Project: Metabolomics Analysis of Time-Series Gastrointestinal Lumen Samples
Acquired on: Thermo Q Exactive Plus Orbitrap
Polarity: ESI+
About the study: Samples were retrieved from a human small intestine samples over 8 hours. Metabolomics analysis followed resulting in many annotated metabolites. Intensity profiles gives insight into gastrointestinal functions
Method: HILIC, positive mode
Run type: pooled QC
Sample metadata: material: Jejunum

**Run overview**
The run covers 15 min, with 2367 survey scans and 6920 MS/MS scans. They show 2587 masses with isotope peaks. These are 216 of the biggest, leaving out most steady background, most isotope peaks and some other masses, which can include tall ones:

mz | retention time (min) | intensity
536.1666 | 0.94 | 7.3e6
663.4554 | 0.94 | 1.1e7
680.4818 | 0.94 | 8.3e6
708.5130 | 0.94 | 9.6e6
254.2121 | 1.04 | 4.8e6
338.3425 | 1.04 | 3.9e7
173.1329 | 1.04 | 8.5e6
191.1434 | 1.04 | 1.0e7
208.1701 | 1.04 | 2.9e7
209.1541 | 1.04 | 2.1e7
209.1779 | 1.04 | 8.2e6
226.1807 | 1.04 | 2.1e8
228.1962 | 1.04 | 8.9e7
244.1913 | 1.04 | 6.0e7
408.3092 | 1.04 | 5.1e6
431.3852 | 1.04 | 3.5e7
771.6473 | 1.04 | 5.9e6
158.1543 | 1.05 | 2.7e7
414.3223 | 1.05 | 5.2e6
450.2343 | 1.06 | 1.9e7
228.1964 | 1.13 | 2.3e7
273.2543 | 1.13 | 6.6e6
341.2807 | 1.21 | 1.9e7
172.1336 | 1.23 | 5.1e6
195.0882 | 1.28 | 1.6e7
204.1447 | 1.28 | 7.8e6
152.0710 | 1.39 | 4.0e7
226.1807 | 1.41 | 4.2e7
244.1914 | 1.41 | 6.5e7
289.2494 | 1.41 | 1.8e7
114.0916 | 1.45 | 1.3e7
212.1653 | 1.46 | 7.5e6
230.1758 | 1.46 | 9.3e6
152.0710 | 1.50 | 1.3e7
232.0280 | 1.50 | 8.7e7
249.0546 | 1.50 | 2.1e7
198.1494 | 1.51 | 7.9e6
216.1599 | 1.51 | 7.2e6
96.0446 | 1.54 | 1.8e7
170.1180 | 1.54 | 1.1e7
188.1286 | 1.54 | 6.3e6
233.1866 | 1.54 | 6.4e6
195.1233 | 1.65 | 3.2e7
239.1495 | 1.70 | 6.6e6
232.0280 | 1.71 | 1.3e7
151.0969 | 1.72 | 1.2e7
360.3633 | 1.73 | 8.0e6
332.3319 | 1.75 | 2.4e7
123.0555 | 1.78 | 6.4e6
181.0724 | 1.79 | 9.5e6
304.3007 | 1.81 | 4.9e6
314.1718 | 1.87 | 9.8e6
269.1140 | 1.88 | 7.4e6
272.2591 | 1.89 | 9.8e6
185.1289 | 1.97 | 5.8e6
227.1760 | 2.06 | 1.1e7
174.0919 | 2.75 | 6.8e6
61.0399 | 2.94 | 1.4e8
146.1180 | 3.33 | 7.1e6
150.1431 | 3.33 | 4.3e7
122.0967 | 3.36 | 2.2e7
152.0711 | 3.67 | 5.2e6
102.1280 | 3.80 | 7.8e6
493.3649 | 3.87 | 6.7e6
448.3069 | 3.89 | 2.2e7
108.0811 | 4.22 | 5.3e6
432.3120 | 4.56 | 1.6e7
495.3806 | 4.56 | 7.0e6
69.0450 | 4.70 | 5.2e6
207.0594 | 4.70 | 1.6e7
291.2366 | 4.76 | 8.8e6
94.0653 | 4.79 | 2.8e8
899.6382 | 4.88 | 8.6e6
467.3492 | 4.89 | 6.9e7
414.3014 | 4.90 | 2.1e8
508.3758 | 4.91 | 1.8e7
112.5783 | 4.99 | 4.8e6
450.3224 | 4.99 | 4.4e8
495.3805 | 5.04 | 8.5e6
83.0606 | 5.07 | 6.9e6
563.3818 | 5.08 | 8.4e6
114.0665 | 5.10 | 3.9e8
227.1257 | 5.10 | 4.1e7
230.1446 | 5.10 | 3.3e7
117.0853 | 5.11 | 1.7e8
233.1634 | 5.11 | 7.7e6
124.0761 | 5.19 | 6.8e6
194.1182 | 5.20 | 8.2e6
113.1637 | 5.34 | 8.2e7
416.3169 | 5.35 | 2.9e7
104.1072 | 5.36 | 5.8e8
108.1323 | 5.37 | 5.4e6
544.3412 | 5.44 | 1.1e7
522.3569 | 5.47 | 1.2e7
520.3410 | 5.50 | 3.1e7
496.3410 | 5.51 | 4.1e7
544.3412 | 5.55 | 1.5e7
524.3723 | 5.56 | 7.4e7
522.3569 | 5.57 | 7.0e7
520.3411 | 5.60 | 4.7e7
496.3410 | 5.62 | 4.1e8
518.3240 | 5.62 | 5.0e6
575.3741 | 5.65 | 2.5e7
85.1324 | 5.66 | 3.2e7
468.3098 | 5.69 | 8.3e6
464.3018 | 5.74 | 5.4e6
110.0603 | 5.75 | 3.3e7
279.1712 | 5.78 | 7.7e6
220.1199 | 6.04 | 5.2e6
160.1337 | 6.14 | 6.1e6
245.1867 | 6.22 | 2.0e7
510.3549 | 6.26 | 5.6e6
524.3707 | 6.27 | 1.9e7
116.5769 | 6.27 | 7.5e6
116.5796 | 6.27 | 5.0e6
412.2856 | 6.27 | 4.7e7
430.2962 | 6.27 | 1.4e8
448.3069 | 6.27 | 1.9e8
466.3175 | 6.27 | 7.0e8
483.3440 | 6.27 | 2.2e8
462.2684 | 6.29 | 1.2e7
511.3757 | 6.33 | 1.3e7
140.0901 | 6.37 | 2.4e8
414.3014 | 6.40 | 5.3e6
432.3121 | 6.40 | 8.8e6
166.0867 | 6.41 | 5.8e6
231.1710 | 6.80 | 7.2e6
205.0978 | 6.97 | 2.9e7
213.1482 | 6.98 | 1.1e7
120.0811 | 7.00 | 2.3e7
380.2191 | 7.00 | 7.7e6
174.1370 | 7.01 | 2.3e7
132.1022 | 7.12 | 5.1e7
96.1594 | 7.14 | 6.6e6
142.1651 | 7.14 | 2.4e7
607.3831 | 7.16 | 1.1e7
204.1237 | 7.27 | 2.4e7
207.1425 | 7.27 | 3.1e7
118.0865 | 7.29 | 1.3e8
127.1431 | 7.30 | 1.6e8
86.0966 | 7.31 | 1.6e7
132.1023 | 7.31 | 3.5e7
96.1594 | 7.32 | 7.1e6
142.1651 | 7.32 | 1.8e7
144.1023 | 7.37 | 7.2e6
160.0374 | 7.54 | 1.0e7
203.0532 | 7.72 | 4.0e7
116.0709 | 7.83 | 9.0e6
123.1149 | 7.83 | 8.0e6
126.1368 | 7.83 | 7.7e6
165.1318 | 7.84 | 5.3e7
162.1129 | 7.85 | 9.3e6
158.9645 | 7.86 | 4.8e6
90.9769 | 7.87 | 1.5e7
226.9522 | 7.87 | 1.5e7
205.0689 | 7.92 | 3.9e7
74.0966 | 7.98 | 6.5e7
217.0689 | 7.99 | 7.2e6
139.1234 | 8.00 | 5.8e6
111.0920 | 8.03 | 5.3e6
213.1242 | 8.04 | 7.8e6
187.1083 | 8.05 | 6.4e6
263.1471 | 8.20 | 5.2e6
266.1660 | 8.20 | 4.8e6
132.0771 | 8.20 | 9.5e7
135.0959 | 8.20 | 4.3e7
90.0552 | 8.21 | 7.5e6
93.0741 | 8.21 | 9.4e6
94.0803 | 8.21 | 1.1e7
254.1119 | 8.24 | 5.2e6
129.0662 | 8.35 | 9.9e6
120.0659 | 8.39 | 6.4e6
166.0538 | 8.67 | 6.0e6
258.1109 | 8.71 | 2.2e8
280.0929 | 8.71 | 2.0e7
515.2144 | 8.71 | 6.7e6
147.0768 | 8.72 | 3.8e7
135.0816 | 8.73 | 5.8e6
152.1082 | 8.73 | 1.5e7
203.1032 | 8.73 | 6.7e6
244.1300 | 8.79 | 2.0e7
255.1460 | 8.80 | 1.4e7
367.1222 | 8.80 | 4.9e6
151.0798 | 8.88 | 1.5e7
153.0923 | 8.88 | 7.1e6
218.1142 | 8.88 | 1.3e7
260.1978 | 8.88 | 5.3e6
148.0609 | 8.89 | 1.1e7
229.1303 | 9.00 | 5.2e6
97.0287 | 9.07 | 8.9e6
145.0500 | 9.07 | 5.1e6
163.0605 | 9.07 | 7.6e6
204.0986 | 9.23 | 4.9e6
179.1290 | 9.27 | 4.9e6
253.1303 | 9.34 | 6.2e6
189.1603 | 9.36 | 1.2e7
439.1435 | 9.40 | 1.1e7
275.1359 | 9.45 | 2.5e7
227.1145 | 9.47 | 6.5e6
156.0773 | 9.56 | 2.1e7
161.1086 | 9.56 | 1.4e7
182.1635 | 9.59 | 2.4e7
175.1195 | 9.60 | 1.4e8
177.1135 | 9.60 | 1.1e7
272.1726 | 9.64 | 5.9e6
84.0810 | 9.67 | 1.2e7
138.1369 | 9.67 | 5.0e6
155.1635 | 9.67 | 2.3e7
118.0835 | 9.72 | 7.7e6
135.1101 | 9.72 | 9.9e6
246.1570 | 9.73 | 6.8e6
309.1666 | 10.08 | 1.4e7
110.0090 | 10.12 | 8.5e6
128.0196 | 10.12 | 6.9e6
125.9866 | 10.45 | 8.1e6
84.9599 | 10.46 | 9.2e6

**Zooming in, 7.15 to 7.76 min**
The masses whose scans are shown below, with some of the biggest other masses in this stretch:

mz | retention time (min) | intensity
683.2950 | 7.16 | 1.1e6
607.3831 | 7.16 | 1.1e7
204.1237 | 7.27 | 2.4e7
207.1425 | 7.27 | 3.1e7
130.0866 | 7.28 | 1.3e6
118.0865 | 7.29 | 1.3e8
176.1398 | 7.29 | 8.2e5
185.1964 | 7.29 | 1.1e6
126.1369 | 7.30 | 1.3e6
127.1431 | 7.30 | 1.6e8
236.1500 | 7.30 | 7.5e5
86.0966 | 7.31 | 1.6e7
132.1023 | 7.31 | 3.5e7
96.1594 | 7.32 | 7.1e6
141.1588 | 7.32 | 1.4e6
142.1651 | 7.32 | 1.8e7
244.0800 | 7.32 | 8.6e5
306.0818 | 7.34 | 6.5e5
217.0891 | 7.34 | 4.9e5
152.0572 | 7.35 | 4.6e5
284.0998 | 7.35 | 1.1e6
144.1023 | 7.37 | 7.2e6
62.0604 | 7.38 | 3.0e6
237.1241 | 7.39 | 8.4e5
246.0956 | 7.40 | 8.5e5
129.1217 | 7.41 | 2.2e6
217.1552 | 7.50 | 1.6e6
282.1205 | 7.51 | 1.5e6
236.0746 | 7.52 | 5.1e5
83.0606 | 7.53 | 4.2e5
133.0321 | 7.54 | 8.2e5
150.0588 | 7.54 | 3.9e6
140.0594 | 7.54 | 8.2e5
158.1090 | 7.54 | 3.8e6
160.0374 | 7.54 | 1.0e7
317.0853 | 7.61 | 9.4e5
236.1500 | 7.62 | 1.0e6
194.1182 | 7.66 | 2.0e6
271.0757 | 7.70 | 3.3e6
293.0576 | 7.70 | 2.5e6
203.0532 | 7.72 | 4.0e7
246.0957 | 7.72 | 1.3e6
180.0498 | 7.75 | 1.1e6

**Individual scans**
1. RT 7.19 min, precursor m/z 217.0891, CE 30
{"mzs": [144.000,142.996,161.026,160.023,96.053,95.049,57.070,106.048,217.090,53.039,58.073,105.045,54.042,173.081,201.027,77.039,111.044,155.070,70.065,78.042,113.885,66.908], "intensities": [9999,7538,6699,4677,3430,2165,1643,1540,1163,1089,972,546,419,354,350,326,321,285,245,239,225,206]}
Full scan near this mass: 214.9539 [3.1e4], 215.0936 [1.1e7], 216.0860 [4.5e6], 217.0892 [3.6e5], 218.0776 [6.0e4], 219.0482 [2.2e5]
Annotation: Reads as magnesium adduct ion (MgC4H16N3O4Na+). Estimated probability 0.55.

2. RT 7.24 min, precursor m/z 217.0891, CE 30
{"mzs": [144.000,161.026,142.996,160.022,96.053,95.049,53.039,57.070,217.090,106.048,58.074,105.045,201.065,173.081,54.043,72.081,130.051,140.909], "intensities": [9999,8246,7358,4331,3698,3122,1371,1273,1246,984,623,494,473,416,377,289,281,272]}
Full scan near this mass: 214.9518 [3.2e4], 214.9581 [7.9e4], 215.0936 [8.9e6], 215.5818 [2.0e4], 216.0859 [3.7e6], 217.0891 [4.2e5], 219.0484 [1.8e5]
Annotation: Reads as magnesium adduct ion (MgC4H16N3O4Na+). Estimated probability 0.55.

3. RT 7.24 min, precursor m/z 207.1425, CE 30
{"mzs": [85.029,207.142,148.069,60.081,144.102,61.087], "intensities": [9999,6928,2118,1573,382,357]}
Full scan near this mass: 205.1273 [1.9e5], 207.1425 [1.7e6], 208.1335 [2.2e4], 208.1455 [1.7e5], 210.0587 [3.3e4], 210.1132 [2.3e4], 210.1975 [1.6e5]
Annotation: Neutral losses: C3H9N to 148.069. No formula scored well. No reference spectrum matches.

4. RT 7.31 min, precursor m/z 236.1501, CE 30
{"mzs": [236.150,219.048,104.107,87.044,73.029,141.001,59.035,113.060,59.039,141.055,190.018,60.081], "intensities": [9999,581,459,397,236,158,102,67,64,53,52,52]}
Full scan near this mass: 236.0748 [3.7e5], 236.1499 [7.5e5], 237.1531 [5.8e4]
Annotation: C10H22NO5+; most likely C10H22NO5 as [M]+. No structure assigned. Estimated probability 0.71. Class: Organonitrogen compounds.
Ranked candidates for C10H22NO5 [M]+: C[N+](C)(C)CCOC(=O)CC(O)C(O)CO (in silico), p=0.13; other, p=0.87
Assigned peaks: 60.081 = C3H10N+; 73.029 = C3H5O2+; 87.044 = C4H7O2+; 104.107 = C5H14NO+; 113.060 = C6H9O2+; 141.055 = C7H9O3+; 236.150 = C10H22NO5+ (precursor)

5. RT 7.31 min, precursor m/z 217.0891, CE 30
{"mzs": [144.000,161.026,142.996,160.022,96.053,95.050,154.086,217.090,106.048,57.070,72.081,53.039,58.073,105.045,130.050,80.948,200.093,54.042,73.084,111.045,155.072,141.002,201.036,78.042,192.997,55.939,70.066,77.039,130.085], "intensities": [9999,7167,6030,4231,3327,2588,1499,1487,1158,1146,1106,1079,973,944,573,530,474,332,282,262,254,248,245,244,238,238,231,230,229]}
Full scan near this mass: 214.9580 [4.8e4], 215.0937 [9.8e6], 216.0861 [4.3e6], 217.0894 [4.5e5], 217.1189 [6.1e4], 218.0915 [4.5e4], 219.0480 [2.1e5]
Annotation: Neutral losses: C4H8 to 161.026. By mass alone: 154.086 C8H12NO2+, 95.050 C6H7O+, 57.070 C4H9+, 53.039 C4H5+. No formula scored well. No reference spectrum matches.

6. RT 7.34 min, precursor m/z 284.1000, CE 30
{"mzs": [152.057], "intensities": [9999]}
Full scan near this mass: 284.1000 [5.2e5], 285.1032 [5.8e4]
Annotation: The ion is C10H14N5O5+. A better scan would help confirm this. Estimated probability 0.92.
Ranked candidates for C10H13N5O5 [M+H]+: Guanosine, Nc1nc2c(ncn2C2OC(CO)C(O)C2O)c(=O)[nH]1, p=0.28; Crotonoside, Nc1nc(O)nc2c1ncn2C1OC(CO)C(O)C1O, p=0.05; other, p=0.67
Assigned peaks: 152.057 = C5H6N5O+

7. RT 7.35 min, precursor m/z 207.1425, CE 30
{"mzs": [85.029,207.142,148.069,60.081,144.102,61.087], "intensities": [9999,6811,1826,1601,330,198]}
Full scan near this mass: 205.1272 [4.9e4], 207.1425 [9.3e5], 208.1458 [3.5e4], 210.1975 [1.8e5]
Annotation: Neutral losses: C3H9N to 148.069. No formula scored well. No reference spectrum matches.

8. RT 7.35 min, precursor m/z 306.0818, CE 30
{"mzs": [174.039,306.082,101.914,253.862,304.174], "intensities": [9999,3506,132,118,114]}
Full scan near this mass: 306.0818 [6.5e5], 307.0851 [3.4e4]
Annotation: Tentative composition C10H13N5NaO5+. Estimated probability 0.52.
Ranked candidates for C10H13N5O5 [M+Na]+: Guanosine, Nc1nc2c(ncn2C2OC(CO)C(O)C2O)c(=O)[nH]1, p=0.47; other, p=0.53
Assigned peaks: 174.039 = C5H5N5NaO+; 306.082 = C10H13N5NaO5+ (precursor)

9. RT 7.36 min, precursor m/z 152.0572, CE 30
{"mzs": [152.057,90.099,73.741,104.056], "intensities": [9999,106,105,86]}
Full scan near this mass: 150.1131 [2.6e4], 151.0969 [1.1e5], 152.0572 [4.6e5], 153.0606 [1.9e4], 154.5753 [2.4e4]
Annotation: Elutes with scan 6, which has this ion among its fragments, so it may be a piece broken off in the ion source. From this scan alone: The ion is C5H6N5O+. A better scan would help confirm this.

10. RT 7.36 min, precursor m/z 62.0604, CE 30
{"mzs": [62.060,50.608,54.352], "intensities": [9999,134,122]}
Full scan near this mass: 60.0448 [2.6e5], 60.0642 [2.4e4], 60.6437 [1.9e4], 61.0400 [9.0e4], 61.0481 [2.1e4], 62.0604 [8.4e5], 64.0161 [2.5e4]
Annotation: Tentative composition C2H8NO+. May be an in-source fragment.

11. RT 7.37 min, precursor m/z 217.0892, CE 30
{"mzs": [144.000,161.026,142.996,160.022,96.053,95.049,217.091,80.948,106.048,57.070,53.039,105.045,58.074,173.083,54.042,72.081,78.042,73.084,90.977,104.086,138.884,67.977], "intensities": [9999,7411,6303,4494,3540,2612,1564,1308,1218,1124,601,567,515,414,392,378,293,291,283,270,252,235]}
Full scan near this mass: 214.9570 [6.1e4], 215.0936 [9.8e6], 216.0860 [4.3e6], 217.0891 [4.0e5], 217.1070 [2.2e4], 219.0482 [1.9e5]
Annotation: Neutral losses: C4H8 to 161.026. By mass alone: 95.049 C6H7O+, 57.070 C4H9+, 53.039 C4H5+. No formula scored well. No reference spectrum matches.

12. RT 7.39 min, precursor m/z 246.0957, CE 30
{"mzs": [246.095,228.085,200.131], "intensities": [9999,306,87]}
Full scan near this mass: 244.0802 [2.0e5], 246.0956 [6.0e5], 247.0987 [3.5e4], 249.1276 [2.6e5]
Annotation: The ion is C8H17NNaO6+. A better scan would help confirm this. Estimated probability 0.92.
Ranked candidates for C8H17NO6 [M+Na]+: N-(1,3,4,5,6-pentahydroxyhexan-2-yl)acetamide, CC(=O)NC(CO)C(O)C(O)C(O)CO, p=0.38; CCNCC(O)C(O)C(O)C(O)C(=O)O (in silico), p=0.05; other, p=0.57
Assigned peaks: 228.085 = C8H15NNaO5+ loss of H2O; 246.095 = C8H17NNaO6+ (precursor)

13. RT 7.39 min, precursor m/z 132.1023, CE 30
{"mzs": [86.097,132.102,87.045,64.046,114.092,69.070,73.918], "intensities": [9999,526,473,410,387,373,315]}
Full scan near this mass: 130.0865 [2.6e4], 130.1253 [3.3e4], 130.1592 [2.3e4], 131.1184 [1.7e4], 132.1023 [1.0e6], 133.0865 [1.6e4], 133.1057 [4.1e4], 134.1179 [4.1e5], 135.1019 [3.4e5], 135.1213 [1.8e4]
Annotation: Tentatively Isoleucine, CCC(C)C(N)C(=O)O or a related isomer (C6H13NO2, [M+H]+). Estimated probability 0.53. Class: Carboxylic acids and derivatives.
Assigned peaks: 86.097 = C5H12N+ loss of CH2O2; 87.045 = C4H7O2+ loss of C2H7N; 132.102 = C6H14NO2+ (precursor)

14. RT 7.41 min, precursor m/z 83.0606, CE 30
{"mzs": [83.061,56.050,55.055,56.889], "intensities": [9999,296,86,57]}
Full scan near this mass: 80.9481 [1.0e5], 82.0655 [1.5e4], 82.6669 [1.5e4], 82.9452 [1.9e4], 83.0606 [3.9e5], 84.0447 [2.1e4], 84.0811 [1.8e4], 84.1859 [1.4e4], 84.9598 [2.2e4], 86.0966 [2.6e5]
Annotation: C4H7N2+; most likely C4H6N2 as [M+H]+. No structure assigned. Estimated probability 0.85.
Ranked candidates for C4H6N2 [M+H]+: Fomepizole, Cc1cn[nH]c1, p=0.33; 2-Methylimidazole, Cc1ncc[nH]1, p=0.06; 1-Methylimidazole, Cn1ccnc1, p=0.06; other, p=0.55
Assigned peaks: 56.050 = C3H6N+ loss of HCN; 83.061 = C4H7N2+ (precursor)

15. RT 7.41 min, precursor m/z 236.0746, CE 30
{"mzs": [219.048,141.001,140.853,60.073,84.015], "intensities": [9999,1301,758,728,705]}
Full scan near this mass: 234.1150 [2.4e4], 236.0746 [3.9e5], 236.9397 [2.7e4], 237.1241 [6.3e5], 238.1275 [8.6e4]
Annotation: Tentative composition C12H14NO2S+. Estimated probability 0.88.
Assigned peaks: 141.001 = C6H5O2S+ loss of C6H9N; 219.048 = C12H11O2S+ loss of NH3

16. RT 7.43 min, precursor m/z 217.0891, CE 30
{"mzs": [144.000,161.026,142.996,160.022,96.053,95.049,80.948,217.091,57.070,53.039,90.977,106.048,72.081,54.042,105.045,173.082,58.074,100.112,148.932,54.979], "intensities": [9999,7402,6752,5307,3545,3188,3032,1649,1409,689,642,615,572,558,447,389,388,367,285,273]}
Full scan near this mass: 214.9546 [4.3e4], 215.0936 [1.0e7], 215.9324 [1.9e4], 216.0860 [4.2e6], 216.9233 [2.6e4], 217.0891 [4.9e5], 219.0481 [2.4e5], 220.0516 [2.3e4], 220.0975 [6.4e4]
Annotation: Neutral losses: C4H8 to 161.026. By mass alone: 95.049 C6H7O+, 57.070 C4H9+, 53.039 C4H5+. No formula scored well. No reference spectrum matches.

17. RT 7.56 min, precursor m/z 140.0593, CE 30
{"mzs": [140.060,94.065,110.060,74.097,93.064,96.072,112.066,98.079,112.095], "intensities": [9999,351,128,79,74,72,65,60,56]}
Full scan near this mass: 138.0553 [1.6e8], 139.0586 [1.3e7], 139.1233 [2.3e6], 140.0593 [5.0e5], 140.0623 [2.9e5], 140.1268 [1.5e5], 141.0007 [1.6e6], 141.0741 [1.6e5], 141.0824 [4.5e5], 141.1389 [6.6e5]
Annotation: By mass alone: 110.060 C6H8NO+, 94.065 C6H8N+. No formula scored well. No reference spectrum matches.

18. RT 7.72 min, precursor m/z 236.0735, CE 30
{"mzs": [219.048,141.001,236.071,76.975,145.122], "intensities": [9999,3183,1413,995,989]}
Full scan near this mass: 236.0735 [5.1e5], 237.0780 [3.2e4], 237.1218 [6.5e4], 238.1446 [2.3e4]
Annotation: The ion is C12H14NO2S+. Estimated probability 0.96.
Assigned peaks: 141.001 = C6H5O2S+ loss of C6H9N; 219.048 = C12H11O2S+ loss of NH3

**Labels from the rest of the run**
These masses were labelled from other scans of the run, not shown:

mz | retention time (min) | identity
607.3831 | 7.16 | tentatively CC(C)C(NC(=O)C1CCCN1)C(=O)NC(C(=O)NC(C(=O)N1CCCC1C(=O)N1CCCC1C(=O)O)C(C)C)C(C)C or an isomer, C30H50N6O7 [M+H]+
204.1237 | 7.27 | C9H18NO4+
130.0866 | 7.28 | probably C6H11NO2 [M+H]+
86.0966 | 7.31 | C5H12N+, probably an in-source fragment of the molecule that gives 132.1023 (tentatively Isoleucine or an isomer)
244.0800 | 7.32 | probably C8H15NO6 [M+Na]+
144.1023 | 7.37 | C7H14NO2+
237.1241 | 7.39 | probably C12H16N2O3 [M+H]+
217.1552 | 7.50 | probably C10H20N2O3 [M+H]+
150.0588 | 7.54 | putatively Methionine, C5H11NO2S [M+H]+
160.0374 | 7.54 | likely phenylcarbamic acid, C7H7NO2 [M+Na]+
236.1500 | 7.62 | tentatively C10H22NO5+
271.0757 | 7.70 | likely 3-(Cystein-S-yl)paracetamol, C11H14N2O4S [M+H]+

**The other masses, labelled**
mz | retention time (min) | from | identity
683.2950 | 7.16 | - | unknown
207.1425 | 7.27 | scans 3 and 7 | unknown
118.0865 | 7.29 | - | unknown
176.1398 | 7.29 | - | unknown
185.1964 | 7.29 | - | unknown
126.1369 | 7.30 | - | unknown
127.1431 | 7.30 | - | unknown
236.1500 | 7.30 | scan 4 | probably C10H22NO5 [M]+
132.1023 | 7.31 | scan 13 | tentatively Isoleucine or an isomer, C6H13NO2 [M+H]+
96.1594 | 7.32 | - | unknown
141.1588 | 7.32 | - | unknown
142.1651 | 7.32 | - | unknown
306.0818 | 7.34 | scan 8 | tentatively C10H13N5NaO5+
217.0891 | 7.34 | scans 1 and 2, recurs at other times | probably a magnesium adduct ion (perhaps background, or a peak's tail)
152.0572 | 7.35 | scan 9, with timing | C5H6N5O+, probably an in-source fragment of the molecule that gives 284.0998 (C10H14N5O5+)
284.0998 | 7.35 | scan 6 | probably C10H14N5O5+
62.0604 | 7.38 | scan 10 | tentatively C2H8NO+
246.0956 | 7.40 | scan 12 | probably C8H17NNaO6+
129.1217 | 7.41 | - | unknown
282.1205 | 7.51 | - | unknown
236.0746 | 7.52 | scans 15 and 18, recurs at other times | tentatively C12H14NO2S+ (perhaps background, or a peak's tail)
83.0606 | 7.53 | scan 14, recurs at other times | probably C4H6N2 [M+H]+ (perhaps background, or a peak's tail)
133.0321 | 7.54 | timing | probably [M+H-NH3]+ of the molecule that gives 150.0588 (putatively Methionine)
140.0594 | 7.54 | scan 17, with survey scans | probably an isotope peak of 138.0553
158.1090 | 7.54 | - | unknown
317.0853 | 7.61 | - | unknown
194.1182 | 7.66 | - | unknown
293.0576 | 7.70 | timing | probably [M+Na]+ of the molecule that gives 271.0757 (likely 3-(Cystein-S-yl)paracetamol)
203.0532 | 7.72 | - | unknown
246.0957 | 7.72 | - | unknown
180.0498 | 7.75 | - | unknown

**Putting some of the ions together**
- At 7.31 min, 2 masses probably come from one molecule, tentatively Isoleucine or an isomer (C6H13NO2): 132.1023 [M+H]+ and 86.0966 fragment.
- At 7.54 min, 2 masses probably come from one molecule, putatively Methionine (C5H11NO2S): 150.0588 [M+H]+ and 133.0321 [M+H-NH3]+.
- At 7.70 min, 2 masses probably come from one molecule, likely 3-(Cystein-S-yl)paracetamol (C11H14N2O4S): 271.0757 [M+H]+ and 293.0576 [M+Na]+.